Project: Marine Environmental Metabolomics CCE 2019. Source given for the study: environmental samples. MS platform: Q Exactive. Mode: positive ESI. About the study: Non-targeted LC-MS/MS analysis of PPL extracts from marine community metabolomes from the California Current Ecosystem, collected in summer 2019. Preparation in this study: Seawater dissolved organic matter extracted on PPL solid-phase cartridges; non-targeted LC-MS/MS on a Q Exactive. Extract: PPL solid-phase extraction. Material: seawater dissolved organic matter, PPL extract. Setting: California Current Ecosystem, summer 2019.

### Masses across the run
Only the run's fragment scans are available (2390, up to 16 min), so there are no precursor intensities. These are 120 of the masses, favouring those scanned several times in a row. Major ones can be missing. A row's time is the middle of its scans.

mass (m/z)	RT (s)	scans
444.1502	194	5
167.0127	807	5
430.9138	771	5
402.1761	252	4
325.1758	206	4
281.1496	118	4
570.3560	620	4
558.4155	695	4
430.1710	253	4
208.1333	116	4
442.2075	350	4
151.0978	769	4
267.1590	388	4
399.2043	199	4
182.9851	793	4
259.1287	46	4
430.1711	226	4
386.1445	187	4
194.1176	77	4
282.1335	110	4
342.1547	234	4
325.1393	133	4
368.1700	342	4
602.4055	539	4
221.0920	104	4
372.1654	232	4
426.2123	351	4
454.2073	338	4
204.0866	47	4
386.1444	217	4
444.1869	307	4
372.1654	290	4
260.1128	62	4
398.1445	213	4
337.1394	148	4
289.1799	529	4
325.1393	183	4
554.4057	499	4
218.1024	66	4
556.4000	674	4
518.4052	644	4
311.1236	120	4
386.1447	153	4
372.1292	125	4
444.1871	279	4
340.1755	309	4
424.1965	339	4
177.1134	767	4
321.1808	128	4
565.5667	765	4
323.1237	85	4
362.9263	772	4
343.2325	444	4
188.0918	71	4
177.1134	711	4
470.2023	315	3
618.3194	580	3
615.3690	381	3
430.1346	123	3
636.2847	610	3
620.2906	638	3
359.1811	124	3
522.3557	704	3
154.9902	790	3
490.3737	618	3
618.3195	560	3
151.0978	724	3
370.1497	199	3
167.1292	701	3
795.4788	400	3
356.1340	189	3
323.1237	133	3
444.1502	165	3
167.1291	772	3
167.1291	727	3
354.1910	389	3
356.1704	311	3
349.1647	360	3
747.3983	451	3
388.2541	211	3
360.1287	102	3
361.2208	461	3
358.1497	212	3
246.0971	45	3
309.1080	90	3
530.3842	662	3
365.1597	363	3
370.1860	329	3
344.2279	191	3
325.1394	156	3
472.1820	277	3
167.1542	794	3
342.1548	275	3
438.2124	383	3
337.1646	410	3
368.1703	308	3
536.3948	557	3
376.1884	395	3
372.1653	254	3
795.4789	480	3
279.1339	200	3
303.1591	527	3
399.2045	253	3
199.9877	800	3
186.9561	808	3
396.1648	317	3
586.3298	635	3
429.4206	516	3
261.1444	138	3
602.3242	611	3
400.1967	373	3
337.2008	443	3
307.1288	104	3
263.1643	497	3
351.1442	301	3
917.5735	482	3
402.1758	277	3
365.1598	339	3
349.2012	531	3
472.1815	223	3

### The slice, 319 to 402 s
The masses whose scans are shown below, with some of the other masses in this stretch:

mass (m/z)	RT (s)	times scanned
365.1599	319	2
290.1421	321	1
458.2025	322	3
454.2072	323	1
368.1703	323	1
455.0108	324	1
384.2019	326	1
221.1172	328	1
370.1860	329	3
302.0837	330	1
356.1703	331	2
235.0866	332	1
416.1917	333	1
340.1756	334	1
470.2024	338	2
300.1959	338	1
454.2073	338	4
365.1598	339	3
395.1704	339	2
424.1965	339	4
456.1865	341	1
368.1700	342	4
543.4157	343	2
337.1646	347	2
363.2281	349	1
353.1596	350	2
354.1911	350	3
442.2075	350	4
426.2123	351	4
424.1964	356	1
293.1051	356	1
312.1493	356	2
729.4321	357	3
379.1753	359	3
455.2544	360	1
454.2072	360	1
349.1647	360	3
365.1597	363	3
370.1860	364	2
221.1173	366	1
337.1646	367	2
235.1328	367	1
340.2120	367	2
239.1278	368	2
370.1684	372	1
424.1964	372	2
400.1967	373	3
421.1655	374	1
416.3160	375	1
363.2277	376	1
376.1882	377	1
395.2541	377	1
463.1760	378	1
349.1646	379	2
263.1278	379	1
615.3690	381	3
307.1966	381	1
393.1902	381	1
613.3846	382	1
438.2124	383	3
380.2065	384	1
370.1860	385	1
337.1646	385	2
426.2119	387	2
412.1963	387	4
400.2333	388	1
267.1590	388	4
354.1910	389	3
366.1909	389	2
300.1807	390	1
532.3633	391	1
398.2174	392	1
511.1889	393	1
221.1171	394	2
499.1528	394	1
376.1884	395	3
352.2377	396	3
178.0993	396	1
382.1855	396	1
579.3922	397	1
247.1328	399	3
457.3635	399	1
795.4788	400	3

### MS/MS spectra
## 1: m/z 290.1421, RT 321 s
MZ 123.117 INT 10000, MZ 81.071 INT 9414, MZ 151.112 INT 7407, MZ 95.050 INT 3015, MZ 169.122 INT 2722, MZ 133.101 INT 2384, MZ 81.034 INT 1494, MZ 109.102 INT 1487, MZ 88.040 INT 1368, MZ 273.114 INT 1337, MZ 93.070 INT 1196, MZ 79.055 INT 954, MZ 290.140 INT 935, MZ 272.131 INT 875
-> Ion C13H24NO4S+, likely [M+H]+ of C13H23NO4S; structure open. Class: Carboxylic acids and derivatives.
Peak assignments: 79.055 = C6H7+; 81.034 = C5H5O+; 81.071 = C6H9+; 88.040 = C3H6NO2+; 93.070 = C7H9+; 95.050 = C6H7O+; 109.102 = C8H13+; 123.117 = C9H15+; 151.112 = C10H15O+; 169.122 = C10H17O2+; 290.140 = precursor

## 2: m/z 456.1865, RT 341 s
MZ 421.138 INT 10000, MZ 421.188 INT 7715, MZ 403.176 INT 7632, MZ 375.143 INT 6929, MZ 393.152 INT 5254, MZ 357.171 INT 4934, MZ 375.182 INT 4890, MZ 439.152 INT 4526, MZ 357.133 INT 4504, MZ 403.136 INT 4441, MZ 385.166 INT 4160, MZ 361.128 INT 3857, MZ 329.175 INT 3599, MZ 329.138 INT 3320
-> Reads as metal adduct ion.

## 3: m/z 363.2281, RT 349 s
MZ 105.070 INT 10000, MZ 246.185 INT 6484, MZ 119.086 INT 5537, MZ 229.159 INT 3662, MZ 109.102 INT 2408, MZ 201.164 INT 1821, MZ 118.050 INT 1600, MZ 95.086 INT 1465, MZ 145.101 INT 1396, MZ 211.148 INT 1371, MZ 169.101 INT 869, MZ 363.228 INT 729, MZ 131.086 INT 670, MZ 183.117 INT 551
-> Ion C20H31N2O4+, likely [M+H]+ of C20H30N2O4; structure open.
Peak assignments: 95.086 = C7H11+; 105.070 = C8H9+; 109.102 = C8H13+; 118.050 = C4H8NO3+; 119.086 = C9H11+; 131.086 = C10H11+; 169.101 = C13H13+; 183.117 = C14H15+; 201.164 = C15H21+; 211.148 = C16H19+; 229.159 = C16H21O+; 246.185 = C16H24NO+; 363.228 = precursor

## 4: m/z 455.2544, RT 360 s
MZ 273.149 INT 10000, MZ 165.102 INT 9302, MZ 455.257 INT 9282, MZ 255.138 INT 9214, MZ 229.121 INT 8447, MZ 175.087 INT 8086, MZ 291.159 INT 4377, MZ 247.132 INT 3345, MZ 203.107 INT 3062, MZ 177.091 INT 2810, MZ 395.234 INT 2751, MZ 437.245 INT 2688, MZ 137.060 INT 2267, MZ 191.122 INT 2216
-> Ion formula C26H35N2O5+; adduct and structure open.
Peak assignments: 137.060 = C8H9O2+; 165.102 = C9H13N2O+; 175.087 = C10H11N2O+; 177.091 = C11H13O2+; 203.107 = C13H15O2+; 255.138 = C17H19O2+; 273.149 = C17H21O3+; 291.159 = C17H23O4+; 395.234 = C24H31N2O3+ (C2H4O2 lost); 437.245 = C26H33N2O4+ (H2O lost); 455.257 = precursor

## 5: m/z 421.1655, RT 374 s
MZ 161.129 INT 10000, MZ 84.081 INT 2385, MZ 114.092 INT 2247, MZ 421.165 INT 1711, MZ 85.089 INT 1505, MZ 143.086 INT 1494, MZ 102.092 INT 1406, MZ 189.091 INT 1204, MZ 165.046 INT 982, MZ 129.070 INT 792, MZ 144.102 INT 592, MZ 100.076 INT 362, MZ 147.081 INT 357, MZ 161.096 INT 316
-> By mass alone: 144.102 C7H14NO2+, 143.086 C11H11+, 129.070 C10H9+, 114.092 C6H12NO+, 102.092 C5H12NO+, 84.081 C5H10N+. Often a marker: 84.081 (lysine or pipecolate immonium); isomers are possible.

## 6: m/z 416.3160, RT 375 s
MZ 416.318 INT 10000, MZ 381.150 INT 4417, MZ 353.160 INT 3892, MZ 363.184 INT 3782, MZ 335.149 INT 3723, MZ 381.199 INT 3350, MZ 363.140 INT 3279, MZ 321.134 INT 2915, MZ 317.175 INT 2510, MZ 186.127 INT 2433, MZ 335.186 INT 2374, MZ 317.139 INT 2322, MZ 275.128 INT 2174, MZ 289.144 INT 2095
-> Ion formula probably C26H42NO3+.

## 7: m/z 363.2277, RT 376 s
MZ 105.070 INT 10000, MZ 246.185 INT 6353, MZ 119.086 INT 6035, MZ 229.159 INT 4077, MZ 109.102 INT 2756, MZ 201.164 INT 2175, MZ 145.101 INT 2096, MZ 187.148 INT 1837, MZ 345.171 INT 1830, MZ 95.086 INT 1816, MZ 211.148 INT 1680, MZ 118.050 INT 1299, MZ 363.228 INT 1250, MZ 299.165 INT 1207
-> Ion C20H31N2O4+, likely [M+H]+ of C20H30N2O4; structure open.
Peak assignments: 95.086 = C7H11+; 105.070 = C8H9+; 109.102 = C8H13+; 118.050 = C4H8NO3+; 119.086 = C9H11+; 187.148 = C14H19+; 201.164 = C15H21+; 211.148 = C16H19+; 229.159 = C16H21O+; 246.185 = C16H24NO+; 299.165 = C19H23O3+; 363.228 = precursor

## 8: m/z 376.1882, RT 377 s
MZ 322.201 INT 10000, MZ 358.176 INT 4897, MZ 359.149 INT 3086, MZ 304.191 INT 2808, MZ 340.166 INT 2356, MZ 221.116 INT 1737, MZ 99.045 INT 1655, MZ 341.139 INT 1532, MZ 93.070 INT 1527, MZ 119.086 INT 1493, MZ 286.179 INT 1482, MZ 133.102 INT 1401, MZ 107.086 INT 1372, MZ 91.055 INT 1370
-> By mass alone: 119.086 C9H11+, 107.086 C8H11+, 99.045 C5H7O2+, 93.070 C7H9+, 91.055 C7H7+.

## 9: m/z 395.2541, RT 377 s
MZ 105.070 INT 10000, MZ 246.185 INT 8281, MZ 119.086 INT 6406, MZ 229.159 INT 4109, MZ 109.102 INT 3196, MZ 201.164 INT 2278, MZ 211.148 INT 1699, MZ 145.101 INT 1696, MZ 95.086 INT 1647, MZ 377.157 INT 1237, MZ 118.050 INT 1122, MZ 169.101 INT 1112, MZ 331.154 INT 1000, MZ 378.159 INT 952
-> Ion formula probably C21H35N2O5+. This ion alone may not settle the call.
Peak assignments: 95.086 = C7H11+; 105.070 = C8H9+; 109.102 = C8H13+; 118.050 = C4H8NO3+; 119.086 = C9H11+; 169.101 = C13H13+; 201.164 = C15H21+; 211.148 = C16H19+; 229.159 = C16H21O+; 246.185 = C16H24NO+

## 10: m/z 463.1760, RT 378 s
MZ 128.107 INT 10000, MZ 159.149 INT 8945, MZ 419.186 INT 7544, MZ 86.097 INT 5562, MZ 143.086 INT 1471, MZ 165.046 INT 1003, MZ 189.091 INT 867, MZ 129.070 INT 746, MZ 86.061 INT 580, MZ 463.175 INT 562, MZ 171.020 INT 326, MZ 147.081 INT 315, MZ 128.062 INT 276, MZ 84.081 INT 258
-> Ion formula probably C21H33Cl2N2O5+.
Peak assignments: 86.061 = C4H8NO+; 86.097 = C5H12N+; 128.107 = C7H14NO+; 129.070 = C10H9+; 143.086 = C11H11+; 159.149 = C8H19N2O+; 165.046 = C10H10Cl+; 189.091 = C12H13O2+; 463.175 = precursor

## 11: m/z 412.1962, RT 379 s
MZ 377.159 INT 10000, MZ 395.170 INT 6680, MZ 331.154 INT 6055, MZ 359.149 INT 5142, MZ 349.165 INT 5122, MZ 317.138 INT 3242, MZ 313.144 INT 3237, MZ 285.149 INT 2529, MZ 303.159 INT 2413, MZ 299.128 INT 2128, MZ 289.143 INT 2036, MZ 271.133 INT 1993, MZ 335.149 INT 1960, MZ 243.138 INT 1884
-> Ion C20H30NO8+, likely [M+NH4]+ of C20H26O8; structure open.

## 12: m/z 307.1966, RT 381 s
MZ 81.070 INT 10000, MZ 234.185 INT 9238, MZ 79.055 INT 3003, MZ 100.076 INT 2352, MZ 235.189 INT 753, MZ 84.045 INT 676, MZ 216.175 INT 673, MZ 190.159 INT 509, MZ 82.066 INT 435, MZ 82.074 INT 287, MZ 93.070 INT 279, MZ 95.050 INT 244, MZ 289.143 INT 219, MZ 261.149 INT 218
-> By mass alone: 100.076 C5H10NO+, 84.045 C4H6NO+, 81.070 C6H9+, 79.055 C6H7+.

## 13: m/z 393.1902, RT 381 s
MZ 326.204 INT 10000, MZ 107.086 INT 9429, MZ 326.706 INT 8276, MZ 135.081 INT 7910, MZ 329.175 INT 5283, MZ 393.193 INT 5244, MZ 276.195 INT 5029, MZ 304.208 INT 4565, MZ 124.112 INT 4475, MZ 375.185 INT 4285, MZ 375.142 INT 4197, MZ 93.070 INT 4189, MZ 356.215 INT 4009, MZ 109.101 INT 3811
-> Ion C21H29O7+, likely [M+H]+ of C21H28O7; structure open. A better scan would help confirm this.
Peak assignments: 93.070 = C7H9+; 107.086 = C8H11+; 109.101 = C8H13+; 135.081 = C9H11O+; 393.193 = precursor

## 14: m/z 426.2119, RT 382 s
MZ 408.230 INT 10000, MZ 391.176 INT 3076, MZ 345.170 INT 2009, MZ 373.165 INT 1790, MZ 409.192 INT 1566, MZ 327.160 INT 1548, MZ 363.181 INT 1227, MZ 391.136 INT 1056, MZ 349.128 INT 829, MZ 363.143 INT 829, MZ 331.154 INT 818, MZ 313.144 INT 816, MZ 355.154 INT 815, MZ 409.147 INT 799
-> Ion C21H32NO8+, likely [M+NH4]+ of C21H28O8; structure open.

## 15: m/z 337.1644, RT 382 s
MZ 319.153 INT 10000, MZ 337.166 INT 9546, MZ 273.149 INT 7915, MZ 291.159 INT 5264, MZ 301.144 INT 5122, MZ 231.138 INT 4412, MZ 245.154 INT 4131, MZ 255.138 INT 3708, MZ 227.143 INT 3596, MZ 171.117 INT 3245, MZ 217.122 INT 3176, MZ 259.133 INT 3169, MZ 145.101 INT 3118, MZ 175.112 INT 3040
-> Ion C18H25O6+, likely [M+H]+ of C18H24O6; structure open.
Peak assignments: 171.117 = C13H15+; 175.112 = C12H15O+; 217.122 = C14H17O2+; 231.138 = C15H19O2+; 245.154 = C16H21O2+ (C2H4O4 lost); 255.138 = C17H19O2+; 259.133 = C16H19O3+ (C2H6O3 lost); 273.149 = C17H21O3+ (CH2O2 + H2O lost); 291.159 = C17H23O4+ (CH2O2 lost); 301.144 = C18H21O4+ (2 H2O lost); 337.166 = precursor

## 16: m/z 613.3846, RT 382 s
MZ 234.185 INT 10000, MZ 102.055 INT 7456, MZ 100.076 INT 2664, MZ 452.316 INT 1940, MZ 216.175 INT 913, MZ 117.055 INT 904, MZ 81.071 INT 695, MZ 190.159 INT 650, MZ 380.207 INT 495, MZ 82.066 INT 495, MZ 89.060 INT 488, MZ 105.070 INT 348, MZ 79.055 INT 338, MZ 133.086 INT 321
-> Ion formula probably C35H53N2O7+.
Peak assignments: 81.071 = C6H9+; 82.066 = C5H8N+; 100.076 = C5H10NO+; 102.055 = C4H8NO2+; 117.055 = C5H9O3+; 190.159 = C13H20N+; 216.175 = C15H22N+; 234.185 = C15H24NO+; 380.207 = C20H30NO6+; 452.316 = C26H44O6+•

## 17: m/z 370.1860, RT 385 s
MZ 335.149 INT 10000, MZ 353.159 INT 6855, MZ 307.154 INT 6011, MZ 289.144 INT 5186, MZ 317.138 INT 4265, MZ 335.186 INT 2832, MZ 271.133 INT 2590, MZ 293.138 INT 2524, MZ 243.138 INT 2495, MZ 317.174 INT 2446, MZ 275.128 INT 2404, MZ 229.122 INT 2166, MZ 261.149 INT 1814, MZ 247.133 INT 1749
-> Ion C18H28NO7+, likely [M+NH4]+ of C18H24O7; structure open.

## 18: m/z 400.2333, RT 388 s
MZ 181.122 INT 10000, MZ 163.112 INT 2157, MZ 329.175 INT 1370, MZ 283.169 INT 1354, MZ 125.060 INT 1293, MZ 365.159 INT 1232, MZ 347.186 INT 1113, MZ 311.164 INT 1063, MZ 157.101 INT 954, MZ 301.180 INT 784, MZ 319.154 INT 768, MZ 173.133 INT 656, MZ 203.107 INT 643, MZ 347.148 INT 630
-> Ion formula probably C20H34NO7+. This ion alone may not settle the call.
Peak assignments: 125.060 = C7H9O2+; 157.101 = C12H13+; 163.112 = C11H15O+; 173.133 = C13H17+; 181.122 = C11H17O2+; 203.107 = C13H15O2+; 301.180 = C19H25O3+; 319.154 = C18H23O5+; 329.175 = C20H25O4+; 347.186 = C20H27O5+ (2 H2O + NH3 lost)

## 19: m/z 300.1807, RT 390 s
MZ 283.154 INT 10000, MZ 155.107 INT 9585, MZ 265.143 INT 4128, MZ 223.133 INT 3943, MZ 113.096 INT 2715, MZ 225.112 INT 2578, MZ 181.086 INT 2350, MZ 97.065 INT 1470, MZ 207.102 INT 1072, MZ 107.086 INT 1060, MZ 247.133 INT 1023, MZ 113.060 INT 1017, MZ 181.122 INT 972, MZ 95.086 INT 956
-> Ion C15H26NO5+, likely [M+NH4]+ of C15H22O5; structure open.
Peak assignments: 95.086 = C7H11+; 97.065 = C6H9O+; 107.086 = C8H11+; 113.060 = C6H9O2+; 113.096 = C7H13O+; 155.107 = C9H15O2+; 181.086 = C10H13O3+; 181.122 = C11H17O2+; 207.102 = C12H15O3+; 223.133 = C13H19O3+ (C2H7NO2 lost); 225.112 = C12H17O4+ (C3H9NO lost); 247.133 = C15H19O3+ (2 H2O + NH3 lost); 265.143 = C15H21O4+ (H2O + NH3 lost)

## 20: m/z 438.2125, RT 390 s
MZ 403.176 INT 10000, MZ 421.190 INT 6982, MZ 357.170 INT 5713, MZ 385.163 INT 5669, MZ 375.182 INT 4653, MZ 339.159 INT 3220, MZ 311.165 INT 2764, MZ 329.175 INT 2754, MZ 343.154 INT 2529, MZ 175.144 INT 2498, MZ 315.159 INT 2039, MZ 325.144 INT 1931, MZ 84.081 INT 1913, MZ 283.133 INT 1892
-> Ion C22H32NO8+, likely [M+NH4]+ of C22H28O8; structure open.
Peak assignments: 311.165 = C20H23O3+; 325.144 = C20H21O4+; 329.175 = C20H25O4+; 339.159 = C21H23O4+; 343.154 = C20H23O5+; 357.170 = C21H25O5+; 375.182 = C21H27O6+ (CH5NO2 lost); 403.176 = C22H27O7+ (H2O + NH3 lost)

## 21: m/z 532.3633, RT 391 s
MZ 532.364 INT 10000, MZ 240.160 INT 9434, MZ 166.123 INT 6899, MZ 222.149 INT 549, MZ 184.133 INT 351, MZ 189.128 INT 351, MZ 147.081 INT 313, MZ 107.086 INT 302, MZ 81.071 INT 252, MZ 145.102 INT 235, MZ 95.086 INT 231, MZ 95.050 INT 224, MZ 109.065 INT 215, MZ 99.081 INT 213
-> Ion formula probably C31H50NO6+.
Peak assignments: 166.123 = C10H16NO+; 222.149 = C13H20NO2+; 240.160 = C13H22NO3+; 532.364 = precursor

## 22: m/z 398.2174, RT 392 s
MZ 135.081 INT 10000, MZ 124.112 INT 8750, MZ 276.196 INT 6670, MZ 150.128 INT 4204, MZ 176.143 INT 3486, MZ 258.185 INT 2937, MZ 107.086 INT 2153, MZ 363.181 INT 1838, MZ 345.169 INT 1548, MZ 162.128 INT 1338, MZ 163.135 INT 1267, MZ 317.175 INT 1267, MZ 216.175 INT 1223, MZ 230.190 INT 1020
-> Ion formula probably C20H32NO7+.
Peak assignments: 107.086 = C8H11+; 135.081 = C9H11O+; 150.128 = C10H16N+; 162.128 = C11H16N+; 163.135 = C11H17N+•; 176.143 = C12H18N+; 216.175 = C15H22N+; 230.190 = C16H24N+; 258.185 = C17H24NO+; 276.196 = C17H26NO2+; 363.181 = C20H27O6+ (H2O + NH3 lost)

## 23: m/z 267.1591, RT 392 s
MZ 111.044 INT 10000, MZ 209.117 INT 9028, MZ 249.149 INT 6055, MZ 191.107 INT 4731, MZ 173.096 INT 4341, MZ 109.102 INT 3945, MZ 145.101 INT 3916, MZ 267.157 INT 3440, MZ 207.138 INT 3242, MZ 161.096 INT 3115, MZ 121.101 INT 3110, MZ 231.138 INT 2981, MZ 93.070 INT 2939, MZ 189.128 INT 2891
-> Level 3: related to the [M+H]+ ion of parthenolide, C=C1C(=O)OC2C1CCC(C)=CCCC1(C)OC21, with +H2O (+18.0106 Da). Ion formula C15H23O4+. The link is tentative.
Peak assignments: 93.070 = C7H9+; 109.102 = C8H13+; 121.101 = C9H13+; 161.096 = C11H13O+; 173.096 = C12H13O+; 189.128 = C13H17O+ (C2H6O3 lost); 191.107 = C12H15O2+ (C3H8O2 lost); 207.138 = C13H19O2+ (C2H4O2 lost); 209.117 = C12H17O3+ (C3H6O lost); 231.138 = C15H19O2+ (2 H2O lost); 249.149 = C15H21O3+ (H2O lost); 267.157 = precursor

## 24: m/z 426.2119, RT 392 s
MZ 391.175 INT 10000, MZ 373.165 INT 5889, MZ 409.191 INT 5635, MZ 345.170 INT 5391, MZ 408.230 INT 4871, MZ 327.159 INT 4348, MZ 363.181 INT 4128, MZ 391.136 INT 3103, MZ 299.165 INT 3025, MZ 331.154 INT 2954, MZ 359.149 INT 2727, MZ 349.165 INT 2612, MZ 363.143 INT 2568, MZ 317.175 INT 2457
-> Ion C21H32NO8+, likely [M+NH4]+ of C21H28O8; structure open.
Peak assignments: 299.165 = C19H23O3+; 317.175 = C19H25O4+; 327.159 = C20H23O4+; 345.170 = C20H25O5+; 363.181 = C20H27O6+ (CH5NO2 lost); 373.165 = C21H25O6+ (2 H2O + NH3 lost); 391.175 = C21H27O7+ (H2O + NH3 lost)

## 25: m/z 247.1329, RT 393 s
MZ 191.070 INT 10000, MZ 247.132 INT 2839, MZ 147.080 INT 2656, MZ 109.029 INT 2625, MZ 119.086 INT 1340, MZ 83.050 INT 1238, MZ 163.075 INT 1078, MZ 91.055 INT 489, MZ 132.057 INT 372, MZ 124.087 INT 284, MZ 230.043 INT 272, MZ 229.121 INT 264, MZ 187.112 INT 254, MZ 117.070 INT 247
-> Ion formula C15H19O3+; adduct and structure open.
Peak assignments: 83.050 = C5H7O+; 91.055 = C7H7+; 109.029 = C6H5O2+; 119.086 = C9H11+; 147.080 = C10H11O+; 163.075 = C10H11O2+ (C5H8O lost); 191.070 = C11H11O3+ (C4H8 lost); 247.132 = precursor

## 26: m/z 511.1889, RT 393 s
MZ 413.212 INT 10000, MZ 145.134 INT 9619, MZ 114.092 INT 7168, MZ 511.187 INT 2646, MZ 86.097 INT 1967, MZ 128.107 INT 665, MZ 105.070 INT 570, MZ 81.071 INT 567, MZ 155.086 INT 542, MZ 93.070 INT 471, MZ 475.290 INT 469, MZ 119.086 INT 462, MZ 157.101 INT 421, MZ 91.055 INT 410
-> By mass alone: 155.086 C12H11+, 145.134 C7H17N2O+, 128.107 C7H14NO+, 114.092 C6H12NO+, 105.070 C8H9+, 86.097 C5H12N+. Often a marker: 86.097 (leucine or isoleucine immonium); isomers are possible.

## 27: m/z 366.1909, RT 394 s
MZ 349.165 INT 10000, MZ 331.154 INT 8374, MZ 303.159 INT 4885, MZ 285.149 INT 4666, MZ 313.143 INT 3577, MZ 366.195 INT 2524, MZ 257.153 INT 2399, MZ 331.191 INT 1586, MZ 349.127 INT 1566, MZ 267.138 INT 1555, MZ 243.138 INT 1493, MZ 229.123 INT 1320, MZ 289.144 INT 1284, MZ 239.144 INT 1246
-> Ion C19H28NO6+, likely [M+NH4]+ of C19H24O6; structure open.

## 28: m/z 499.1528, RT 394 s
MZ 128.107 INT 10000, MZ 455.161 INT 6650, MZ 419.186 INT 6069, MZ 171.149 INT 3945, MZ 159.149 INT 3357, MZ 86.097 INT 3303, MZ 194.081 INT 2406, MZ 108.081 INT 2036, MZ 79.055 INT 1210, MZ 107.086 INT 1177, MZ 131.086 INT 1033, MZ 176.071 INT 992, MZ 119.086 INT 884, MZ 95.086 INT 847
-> By mass alone: 171.149 C9H19N2O+, 159.149 C8H19N2O+, 131.086 C10H11+, 128.107 C7H14NO+, 119.086 C9H11+, 108.081 C7H10N+, 107.086 C8H11+, 95.086 C7H11+, 86.097 C5H12N+. Often a marker: 86.097 (leucine or isoleucine immonium); isomers are possible.

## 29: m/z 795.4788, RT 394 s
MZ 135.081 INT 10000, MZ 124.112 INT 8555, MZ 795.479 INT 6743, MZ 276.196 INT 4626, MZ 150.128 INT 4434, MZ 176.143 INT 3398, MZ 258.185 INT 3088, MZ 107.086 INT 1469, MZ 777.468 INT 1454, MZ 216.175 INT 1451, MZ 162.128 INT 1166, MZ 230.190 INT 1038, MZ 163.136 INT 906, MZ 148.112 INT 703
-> By mass alone: 150.128 C10H16N+, 135.081 C9H11O+, 124.112 C8H14N+, 107.086 C8H11+.

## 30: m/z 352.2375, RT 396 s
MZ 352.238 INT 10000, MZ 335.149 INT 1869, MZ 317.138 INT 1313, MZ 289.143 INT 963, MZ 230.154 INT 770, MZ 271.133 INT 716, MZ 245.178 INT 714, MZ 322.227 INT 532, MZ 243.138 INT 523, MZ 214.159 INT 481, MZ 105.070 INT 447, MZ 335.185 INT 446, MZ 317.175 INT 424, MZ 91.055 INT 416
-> Probably not a sample metabolite as such: calcium adduct ion, CaC15H38NO5+.

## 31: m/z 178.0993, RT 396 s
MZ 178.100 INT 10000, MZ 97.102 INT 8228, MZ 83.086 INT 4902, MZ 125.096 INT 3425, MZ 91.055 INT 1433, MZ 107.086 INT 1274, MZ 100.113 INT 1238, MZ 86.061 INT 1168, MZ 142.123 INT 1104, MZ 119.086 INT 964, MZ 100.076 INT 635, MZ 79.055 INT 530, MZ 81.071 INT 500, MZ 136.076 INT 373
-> [M+H]+ of C8H16ClNO; best candidate, uncertain: 8-chlorooctanamide, NC(=O)CCCCCCCCl. Class: Fatty Acyls.
Candidates for C8H16ClNO [M+H]+, with the chance of each: 8-chlorooctanamide, NC(=O)CCCCCCCCl (0.63); none of these (0.37)
Peak assignments: 79.055 = C6H7+; 81.071 = C6H9+; 83.086 = C6H11+ (C2H6ClNO lost); 86.061 = C4H8NO+ (C4H9Cl lost); 97.102 = C7H13+ (CH4ClNO lost); 100.076 = C5H10NO+ (C3H7Cl lost); 100.113 = C6H14N+ (C2H3ClO lost); 142.123 = C8H16NO+ (HCl lost); 178.100 = precursor

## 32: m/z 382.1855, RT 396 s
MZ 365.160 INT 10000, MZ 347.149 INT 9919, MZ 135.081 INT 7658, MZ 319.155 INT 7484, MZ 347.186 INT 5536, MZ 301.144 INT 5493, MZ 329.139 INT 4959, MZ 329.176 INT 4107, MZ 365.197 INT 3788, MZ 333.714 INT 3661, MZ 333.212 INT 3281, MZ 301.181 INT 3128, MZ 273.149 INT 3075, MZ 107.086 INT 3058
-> Ion formula C19H28NO7+; adduct and structure open.
Peak assignments: 107.086 = C8H11+; 135.081 = C9H11O+; 273.149 = C17H21O3+; 301.144 = C18H21O4+; 319.155 = C18H23O5+ (CH5NO2 lost); 329.139 = C19H21O5+ (2 H2O + NH3 lost); 347.149 = C19H23O6+ (H2O + NH3 lost); 365.160 = C19H25O7+ (NH3 lost)

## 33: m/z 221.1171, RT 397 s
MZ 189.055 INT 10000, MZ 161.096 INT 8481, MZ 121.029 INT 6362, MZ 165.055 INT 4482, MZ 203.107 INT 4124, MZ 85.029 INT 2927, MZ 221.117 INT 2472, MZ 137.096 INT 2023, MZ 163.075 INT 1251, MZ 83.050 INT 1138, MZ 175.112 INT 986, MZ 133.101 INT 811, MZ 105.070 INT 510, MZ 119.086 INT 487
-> Ion C13H17O3+, likely [M+H]+ of C13H16O3; structure open.
Peak assignments: 83.050 = C5H7O+; 85.029 = C4H5O2+; 105.070 = C8H9+; 119.086 = C9H11+; 121.029 = C7H5O2+; 137.096 = C9H13O+ (C4H4O2 lost); 161.096 = C11H13O+ (C2H4O2 lost); 163.075 = C10H11O2+ (C3H6O lost); 165.055 = C9H9O3+ (C4H8 lost); 175.112 = C12H15O+ (CH2O2 lost); 203.107 = C13H15O2+ (H2O lost); 221.117 = precursor

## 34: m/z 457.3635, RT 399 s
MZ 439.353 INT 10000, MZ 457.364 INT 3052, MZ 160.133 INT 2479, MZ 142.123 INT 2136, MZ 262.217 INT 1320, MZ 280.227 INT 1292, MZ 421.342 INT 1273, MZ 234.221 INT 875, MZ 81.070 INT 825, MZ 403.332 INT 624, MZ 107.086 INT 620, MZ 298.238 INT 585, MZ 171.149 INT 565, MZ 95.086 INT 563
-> Ion C25H49N2O5+, likely [M+H]+ of C25H48N2O5; structure open.
Peak assignments: 81.070 = C6H9+; 95.086 = C7H11+; 107.086 = C8H11+; 142.123 = C8H16NO+; 160.133 = C8H18NO2+; 171.149 = C9H19N2O+; 280.227 = C17H30NO2+; 439.353 = C25H47N2O4+ (H2O lost); 457.364 = precursor

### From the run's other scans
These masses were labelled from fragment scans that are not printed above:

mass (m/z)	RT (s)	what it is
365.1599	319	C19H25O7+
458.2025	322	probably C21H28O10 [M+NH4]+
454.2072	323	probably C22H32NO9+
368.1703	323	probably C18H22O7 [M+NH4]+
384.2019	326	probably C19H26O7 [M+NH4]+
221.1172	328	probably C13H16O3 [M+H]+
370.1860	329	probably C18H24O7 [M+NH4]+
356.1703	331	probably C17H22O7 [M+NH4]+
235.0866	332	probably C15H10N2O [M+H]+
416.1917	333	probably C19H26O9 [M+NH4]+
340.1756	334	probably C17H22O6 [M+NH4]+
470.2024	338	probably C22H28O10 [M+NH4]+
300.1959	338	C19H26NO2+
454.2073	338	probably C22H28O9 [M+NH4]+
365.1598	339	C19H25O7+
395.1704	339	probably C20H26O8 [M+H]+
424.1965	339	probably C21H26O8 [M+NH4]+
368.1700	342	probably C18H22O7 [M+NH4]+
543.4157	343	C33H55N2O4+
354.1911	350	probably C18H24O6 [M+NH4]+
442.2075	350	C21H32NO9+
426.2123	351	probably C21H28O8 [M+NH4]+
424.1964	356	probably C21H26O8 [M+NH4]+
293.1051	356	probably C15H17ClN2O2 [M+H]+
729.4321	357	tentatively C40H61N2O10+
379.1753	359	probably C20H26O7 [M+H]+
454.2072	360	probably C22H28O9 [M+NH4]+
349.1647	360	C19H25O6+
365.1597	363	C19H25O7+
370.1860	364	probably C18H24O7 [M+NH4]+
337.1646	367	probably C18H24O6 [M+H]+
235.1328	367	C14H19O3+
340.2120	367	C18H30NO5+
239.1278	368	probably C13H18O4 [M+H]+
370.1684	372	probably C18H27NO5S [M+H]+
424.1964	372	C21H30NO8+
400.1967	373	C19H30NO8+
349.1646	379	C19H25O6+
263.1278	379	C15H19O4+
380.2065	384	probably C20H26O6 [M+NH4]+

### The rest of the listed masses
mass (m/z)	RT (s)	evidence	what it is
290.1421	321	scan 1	probably C13H23NO4S [M+H]+
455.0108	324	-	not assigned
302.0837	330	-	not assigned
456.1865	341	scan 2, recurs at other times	probably a metal adduct ion (perhaps background, or a peak's tail)
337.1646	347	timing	probably [M+H]+ of the molecule that gives 354.1911 (C18H24O6)
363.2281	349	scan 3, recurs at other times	probably C20H30N2O4 [M+H]+ (perhaps background, or a peak's tail)
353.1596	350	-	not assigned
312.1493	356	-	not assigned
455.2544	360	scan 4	C26H35N2O5+
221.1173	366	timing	probably [M+H-H2O]+ of the molecule that gives 239.1278 (C13H18O4)
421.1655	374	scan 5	not assigned
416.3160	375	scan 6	tentatively C26H42NO3+
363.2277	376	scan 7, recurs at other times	probably C20H30N2O4 [M+H]+ (perhaps background, or a peak's tail)
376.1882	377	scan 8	not assigned
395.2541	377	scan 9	tentatively C21H35N2O5+
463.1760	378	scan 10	tentatively C21H33Cl2N2O5+
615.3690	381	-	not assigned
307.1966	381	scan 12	not assigned
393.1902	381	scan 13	probably C21H28O7 [M+H]+
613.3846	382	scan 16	tentatively C35H53N2O7+
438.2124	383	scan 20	probably C22H28O8 [M+NH4]+
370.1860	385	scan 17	probably C18H24O7 [M+NH4]+
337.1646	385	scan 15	probably C18H24O6 [M+H]+
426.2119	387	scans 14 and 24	probably C21H28O8 [M+NH4]+
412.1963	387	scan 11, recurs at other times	probably C20H26O8 [M+NH4]+ (perhaps background, or a peak's tail)
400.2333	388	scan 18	tentatively C20H34NO7+
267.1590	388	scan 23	C15H23O4+
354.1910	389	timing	probably [M+NH4]+ of the molecule that gives 337.1646 (C18H24O6)
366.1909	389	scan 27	probably C19H24O6 [M+NH4]+
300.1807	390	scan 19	probably C15H22O5 [M+NH4]+
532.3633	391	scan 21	tentatively C31H50NO6+
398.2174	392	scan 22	tentatively C20H32NO7+
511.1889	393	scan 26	not assigned
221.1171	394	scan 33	probably C13H16O3 [M+H]+
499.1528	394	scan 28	not assigned
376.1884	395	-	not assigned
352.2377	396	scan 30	probably a calcium adduct ion
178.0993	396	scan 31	tentatively 8-chlorooctanamide, C8H16ClNO [M+H]+
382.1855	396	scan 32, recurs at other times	C19H28NO7+ (perhaps background, or a peak's tail)
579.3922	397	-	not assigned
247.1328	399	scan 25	C15H19O3+
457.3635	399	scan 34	probably C25H48N2O5 [M+H]+
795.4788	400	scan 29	not assigned

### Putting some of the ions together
- At 350 s, 2 masses probably come from one molecule, C18H24O6: 354.1911 [M+NH4]+ and 337.1646 [M+H]+.
- At 368 s, 2 masses probably come from one molecule, C13H18O4: 239.1278 [M+H]+ and 221.1173 [M+H-H2O]+.
- At 385 s, 2 masses probably come from one molecule, C18H24O6: 337.1646 [M+H]+ and 354.1910 [M+NH4]+.